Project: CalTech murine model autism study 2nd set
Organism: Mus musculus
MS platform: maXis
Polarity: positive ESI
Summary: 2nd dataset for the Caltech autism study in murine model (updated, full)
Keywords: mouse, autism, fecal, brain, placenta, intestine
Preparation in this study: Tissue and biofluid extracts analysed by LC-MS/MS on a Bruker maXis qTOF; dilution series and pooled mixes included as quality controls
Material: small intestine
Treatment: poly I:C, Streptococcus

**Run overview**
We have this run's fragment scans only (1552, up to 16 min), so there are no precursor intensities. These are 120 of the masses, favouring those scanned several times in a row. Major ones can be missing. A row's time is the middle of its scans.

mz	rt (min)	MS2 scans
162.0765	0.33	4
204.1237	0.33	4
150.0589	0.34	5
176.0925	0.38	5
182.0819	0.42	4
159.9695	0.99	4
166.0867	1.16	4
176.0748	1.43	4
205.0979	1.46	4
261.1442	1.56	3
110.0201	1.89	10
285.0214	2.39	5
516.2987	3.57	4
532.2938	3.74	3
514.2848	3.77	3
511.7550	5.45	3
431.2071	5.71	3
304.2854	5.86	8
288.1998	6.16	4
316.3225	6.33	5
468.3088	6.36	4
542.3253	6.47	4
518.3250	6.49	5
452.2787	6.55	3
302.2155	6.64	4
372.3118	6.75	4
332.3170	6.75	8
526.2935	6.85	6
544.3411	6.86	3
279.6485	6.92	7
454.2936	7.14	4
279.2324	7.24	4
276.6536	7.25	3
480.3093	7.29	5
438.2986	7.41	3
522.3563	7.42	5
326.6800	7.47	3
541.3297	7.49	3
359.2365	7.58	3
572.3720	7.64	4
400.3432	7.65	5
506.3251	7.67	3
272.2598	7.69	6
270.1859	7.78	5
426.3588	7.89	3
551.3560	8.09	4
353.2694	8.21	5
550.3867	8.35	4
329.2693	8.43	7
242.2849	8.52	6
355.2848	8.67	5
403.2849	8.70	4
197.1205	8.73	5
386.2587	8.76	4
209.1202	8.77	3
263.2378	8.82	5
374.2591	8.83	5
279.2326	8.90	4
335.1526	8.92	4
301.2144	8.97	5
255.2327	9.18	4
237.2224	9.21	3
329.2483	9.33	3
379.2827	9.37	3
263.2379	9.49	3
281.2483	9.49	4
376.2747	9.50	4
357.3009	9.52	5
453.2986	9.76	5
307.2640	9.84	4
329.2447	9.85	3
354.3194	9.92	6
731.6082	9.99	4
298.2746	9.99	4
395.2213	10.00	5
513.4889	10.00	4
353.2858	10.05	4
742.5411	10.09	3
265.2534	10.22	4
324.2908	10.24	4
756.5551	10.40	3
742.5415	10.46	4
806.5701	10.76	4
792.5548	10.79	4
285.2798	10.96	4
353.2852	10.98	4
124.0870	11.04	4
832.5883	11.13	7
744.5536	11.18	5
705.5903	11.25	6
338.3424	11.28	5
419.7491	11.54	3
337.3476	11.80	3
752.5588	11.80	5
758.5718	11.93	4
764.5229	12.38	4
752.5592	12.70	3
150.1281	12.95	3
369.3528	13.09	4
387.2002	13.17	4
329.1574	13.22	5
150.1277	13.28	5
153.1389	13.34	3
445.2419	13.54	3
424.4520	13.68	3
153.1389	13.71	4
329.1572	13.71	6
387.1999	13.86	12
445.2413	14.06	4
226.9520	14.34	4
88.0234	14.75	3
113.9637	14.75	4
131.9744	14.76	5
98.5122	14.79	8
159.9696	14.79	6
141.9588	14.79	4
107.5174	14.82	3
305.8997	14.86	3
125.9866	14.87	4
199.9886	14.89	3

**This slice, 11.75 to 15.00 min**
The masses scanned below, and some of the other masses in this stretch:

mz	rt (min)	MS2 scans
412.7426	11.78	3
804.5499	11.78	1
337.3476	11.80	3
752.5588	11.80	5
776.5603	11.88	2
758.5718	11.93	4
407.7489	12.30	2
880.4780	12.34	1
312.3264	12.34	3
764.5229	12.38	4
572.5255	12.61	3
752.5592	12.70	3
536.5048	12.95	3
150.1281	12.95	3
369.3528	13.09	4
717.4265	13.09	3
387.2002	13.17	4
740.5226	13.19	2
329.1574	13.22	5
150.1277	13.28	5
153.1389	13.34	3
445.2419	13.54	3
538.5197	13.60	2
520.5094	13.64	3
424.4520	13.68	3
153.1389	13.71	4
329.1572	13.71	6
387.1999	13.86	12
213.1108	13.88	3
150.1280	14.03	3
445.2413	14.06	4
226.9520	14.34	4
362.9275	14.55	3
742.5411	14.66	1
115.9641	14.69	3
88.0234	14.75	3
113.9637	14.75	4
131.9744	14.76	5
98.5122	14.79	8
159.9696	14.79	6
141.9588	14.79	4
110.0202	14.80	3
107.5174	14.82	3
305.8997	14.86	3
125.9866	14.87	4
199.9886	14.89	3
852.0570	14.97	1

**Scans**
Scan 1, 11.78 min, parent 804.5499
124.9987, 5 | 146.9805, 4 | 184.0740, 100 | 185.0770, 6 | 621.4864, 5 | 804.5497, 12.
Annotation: [M+H]+ of PC 38:7, C46H78NO8P. Estimated probability 0.94.
Assigned peaks: 184.0740: C5H15NO4P+; 804.5497: C46H79NO8P+ (precursor)

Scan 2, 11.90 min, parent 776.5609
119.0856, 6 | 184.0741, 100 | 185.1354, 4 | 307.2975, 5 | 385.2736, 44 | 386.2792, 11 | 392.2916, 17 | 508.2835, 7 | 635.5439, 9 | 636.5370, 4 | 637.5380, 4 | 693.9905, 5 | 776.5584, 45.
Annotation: Composition C45H79NO7P+; not identified further. Estimated probability 1.00.
Assigned peaks: 119.0856: C9H11+; 184.0741: C5H15NO4P+; 392.2916: C20H43NO4P+; 508.2835: C27H43NO6P+; 635.5439: C43H71O3+; 776.5584: C45H79NO7P+ (precursor)

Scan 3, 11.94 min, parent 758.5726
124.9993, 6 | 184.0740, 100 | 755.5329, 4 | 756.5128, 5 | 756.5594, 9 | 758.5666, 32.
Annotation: Fragments are those of a phosphatidylcholine. Mass fits PC 34:2, C42H80NO8P, as [M+H]+.
Assigned peaks: 124.9993: C2H6O4P+; 184.0740: C5H15NO4P+; 758.5666: C42H81NO8P+ (precursor)

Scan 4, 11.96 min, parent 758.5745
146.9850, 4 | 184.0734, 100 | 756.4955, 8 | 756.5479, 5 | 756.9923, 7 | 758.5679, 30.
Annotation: [M+H]+ of PC 34:2, C42H80NO8P. Estimated probability 0.93.
Assigned peaks: 146.9850: C4H4O4P+; 184.0734: C5H15NO4P+; 758.5679: C42H81NO8P+ (precursor)

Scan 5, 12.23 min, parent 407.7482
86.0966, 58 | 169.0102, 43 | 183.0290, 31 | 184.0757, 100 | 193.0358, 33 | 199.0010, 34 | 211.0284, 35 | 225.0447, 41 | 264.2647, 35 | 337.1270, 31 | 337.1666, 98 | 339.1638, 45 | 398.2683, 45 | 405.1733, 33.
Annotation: Small ions: 86.0966 C5H12N+.

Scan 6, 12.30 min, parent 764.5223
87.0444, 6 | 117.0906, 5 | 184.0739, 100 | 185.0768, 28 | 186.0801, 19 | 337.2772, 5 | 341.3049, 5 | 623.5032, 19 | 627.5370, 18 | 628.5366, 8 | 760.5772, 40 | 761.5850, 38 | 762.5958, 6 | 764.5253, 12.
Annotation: Composition C43H75NO8P+; not identified further. Estimated probability 0.99. Likely class: Glycerophospholipids.
Assigned peaks: 87.0444: C4H7O2+; 117.0906: C6H13O2+; 184.0739: C5H15NO4P+; 341.3049: C21H41O3+; 623.5032: C41H67O4+; 627.5370: C41H71O4+; 764.5253: C43H75NO8P+ (precursor)

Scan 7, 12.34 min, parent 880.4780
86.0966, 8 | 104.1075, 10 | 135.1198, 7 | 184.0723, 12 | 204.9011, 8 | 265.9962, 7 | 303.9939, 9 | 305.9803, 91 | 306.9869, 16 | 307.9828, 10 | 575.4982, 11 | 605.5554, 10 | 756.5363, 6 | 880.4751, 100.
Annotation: Small ions: 104.1075 C5H14NO+, 86.0966 C5H12N+.

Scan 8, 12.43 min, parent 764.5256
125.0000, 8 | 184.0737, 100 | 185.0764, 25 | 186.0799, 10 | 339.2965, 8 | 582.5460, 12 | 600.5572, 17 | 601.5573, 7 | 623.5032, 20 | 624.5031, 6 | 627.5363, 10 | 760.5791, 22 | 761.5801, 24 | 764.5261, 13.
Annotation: Composition C43H75NO8P+; not identified further. Estimated probability 0.99. Likely class: Glycerophospholipids.
Assigned peaks: 125.0000: C2H6O4P+; 184.0737: C5H15NO4P+; 601.5573: C40H73O3+; 623.5032: C41H67O4+; 627.5363: C41H71O4+; 764.5261: C43H75NO8P+ (precursor)

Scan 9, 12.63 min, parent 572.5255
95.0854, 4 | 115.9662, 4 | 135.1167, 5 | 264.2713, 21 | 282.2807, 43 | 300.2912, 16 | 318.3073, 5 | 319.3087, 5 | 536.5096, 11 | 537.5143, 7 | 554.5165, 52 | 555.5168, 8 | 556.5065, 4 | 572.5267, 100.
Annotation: Likely formula C34H69NO5 ([M+H]+, ion C34H70NO5+). Estimated probability 0.93.
Assigned peaks: 95.0854: C7H11+; 135.1167: C10H15+; 282.2807: C18H36NO+; 300.2912: C18H38NO2+; 554.5165: C34H68NO4+ (H2O lost); 572.5267: C34H70NO5+ (precursor)

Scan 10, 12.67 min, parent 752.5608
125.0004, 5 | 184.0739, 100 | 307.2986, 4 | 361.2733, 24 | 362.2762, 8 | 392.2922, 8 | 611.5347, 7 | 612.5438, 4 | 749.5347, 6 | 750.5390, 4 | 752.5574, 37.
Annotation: Composition C43H79NO7P+; not identified further. Estimated probability 0.95.
Assigned peaks: 125.0004: C2H6O4P+; 184.0739: C5H15NO4P+; 307.2986: C21H39O+; 361.2733: C23H37O3+; 392.2922: C20H43NO4P+; 752.5574: C43H79NO7P+ (precursor)

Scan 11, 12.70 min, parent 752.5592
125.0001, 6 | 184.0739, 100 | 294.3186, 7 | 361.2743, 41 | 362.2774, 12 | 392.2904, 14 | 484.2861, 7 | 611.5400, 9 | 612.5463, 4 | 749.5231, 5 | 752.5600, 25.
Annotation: Composition C43H79NO7P+; not identified further. Estimated probability 0.95.
Assigned peaks: 125.0001: C2H6O4P+; 184.0739: C5H15NO4P+; 361.2743: C23H37O3+; 392.2904: C20H43NO4P+; 611.5400: C41H71O3+

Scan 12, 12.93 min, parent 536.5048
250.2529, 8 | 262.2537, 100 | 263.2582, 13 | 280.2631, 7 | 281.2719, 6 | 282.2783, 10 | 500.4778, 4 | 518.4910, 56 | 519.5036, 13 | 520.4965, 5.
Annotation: Likely formula C34H65NO3 ([M+H]+, ion C34H66NO3+). Estimated probability 0.97. Likely class: Sphingolipids.
Assigned peaks: 250.2529: C17H32N+; 262.2537: C18H32N+; 280.2631: C18H34NO+; 282.2783: C18H36NO+; 518.4910: C34H64NO2+ (H2O lost)

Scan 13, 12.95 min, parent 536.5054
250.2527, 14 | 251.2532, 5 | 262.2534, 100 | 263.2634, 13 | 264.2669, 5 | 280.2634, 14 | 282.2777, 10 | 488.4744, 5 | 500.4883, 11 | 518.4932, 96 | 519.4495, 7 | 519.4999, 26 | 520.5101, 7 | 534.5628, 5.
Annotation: Likely formula C34H65NO3 ([M+H]+, ion C34H66NO3+). Estimated probability 0.97.
Assigned peaks: 250.2527: C17H32N+; 262.2534: C18H32N+; 280.2634: C18H34NO+; 282.2777: C18H36NO+; 518.4932: C34H64NO2+ (H2O lost)

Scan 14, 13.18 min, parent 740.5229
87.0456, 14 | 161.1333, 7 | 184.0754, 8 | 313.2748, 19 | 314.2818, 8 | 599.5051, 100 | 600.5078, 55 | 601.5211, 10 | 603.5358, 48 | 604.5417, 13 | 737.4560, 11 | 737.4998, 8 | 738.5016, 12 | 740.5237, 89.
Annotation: Composition C41H75NO8P+; not identified further. Estimated probability 0.99. Likely class: Glycerophospholipids.
Assigned peaks: 161.1333: C12H17+; 184.0754: C12H10NO+; 313.2748: C19H37O3+; 599.5051: C39H67O4+; 600.5078: C39H68O4+•; 601.5211: C39H69O4+; 603.5358: C39H71O4+; 740.5237: C41H75NO8P+ (precursor)

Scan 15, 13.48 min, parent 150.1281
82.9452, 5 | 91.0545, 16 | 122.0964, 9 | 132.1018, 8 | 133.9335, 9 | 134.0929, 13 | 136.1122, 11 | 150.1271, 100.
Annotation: Composition C10H16N+; not identified further. Estimated probability 0.95.
Assigned peaks: 91.0545: C7H7+ (C3H9N lost); 122.0964: C8H12N+ (C2H4 lost); 136.1122: C9H14N+ (CH2 lost); 150.1271: C10H16N+ (precursor)

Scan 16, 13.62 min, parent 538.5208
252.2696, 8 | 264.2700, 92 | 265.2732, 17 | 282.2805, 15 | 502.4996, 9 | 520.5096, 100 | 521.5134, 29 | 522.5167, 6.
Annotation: Level 3: Cer 18:1;O2/16:0 | C34H67NO3 | [M+H]+.
Assigned peaks: 252.2696: C17H34N+; 264.2700: C18H34N+; 282.2805: C18H36NO+; 502.4996: C34H64NO+ (2 H2O lost); 520.5096: C34H66NO2+ (H2O lost)

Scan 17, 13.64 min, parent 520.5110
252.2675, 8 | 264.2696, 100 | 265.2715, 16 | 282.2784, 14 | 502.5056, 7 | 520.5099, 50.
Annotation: Appears at about the same time as scan 16, and together they fit one molecule, C34H67NO3, as [M+H]+ there and [M+H-H2O]+ here. The ion is then C34H66NO2+.
Assigned peaks: 252.2675: C17H34N+; 264.2696: C18H34N+; 282.2784: C18H36NO+; 520.5099: C34H66NO2+ (precursor)

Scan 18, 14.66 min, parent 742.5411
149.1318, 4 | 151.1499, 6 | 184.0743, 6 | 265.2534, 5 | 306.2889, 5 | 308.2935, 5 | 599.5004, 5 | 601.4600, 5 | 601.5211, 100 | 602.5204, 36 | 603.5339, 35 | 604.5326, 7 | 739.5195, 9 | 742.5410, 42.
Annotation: Composition C41H77NO8P+; not identified further. Estimated probability 1.00. Likely class: Glycerophospholipids.
Assigned peaks: 149.1318: C11H17+; 184.0743: C5H15NO4P+; 265.2534: C18H33O+; 308.2935: C20H38NO+; 599.5004: C39H67O4+; 601.4600: C34H66O6P+; 601.5211: C39H69O4+; 603.5339: C39H71O4+; 604.5326: C38H70NO4+; 742.5410: C41H77NO8P+ (precursor)

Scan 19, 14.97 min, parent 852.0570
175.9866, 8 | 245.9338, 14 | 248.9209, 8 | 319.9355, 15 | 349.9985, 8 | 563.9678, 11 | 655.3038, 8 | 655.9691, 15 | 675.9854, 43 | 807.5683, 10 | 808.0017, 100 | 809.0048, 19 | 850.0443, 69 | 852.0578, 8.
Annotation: Unassigned.

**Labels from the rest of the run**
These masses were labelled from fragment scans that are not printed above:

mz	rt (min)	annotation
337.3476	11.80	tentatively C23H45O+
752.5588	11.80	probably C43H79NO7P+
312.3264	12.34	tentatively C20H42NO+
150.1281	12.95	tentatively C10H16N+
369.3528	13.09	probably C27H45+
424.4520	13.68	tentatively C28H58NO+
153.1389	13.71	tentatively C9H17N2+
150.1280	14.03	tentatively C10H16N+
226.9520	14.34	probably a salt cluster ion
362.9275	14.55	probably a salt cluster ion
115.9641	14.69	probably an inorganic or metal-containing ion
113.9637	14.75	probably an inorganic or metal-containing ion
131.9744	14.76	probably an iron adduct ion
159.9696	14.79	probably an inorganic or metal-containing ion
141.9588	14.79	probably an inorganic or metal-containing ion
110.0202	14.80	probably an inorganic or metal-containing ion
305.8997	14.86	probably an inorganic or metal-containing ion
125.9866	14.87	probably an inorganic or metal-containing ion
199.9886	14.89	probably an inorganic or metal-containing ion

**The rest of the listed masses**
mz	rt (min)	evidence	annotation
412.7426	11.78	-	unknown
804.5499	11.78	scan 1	PC 38:7, C46H78NO8P [M+H]+
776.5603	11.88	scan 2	C45H79NO7P+
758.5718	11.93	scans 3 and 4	PC 34:2, C42H80NO8P [M+H]+
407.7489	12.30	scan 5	unknown
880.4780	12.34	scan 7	unknown
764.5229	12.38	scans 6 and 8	C43H75NO8P+
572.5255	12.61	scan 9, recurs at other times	probably C34H69NO5 [M+H]+ (perhaps background, or a peak's tail)
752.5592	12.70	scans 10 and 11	C43H79NO7P+
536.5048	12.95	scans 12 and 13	probably C34H65NO3 [M+H]+
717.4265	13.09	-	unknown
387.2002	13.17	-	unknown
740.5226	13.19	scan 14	C41H75NO8P+
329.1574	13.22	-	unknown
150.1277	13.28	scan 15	C10H16N+
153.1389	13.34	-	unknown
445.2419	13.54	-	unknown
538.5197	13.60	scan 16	Cer 18:1;O2/16:0, C34H67NO3 [M+H]+
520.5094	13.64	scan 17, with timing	probably [M+H-H2O]+ of the molecule that gives 538.5197 (Cer 18:1;O2/16:0)
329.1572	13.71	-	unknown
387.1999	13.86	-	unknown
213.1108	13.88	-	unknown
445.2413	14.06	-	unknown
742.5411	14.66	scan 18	C41H77NO8P+
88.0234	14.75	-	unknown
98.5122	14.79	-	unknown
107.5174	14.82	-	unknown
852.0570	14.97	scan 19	unknown

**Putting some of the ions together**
- At 13.60 min, 2 masses probably come from one molecule, Cer 18:1;O2/16:0 (C34H67NO3): 538.5197 [M+H]+ and 520.5094 [M+H-H2O]+.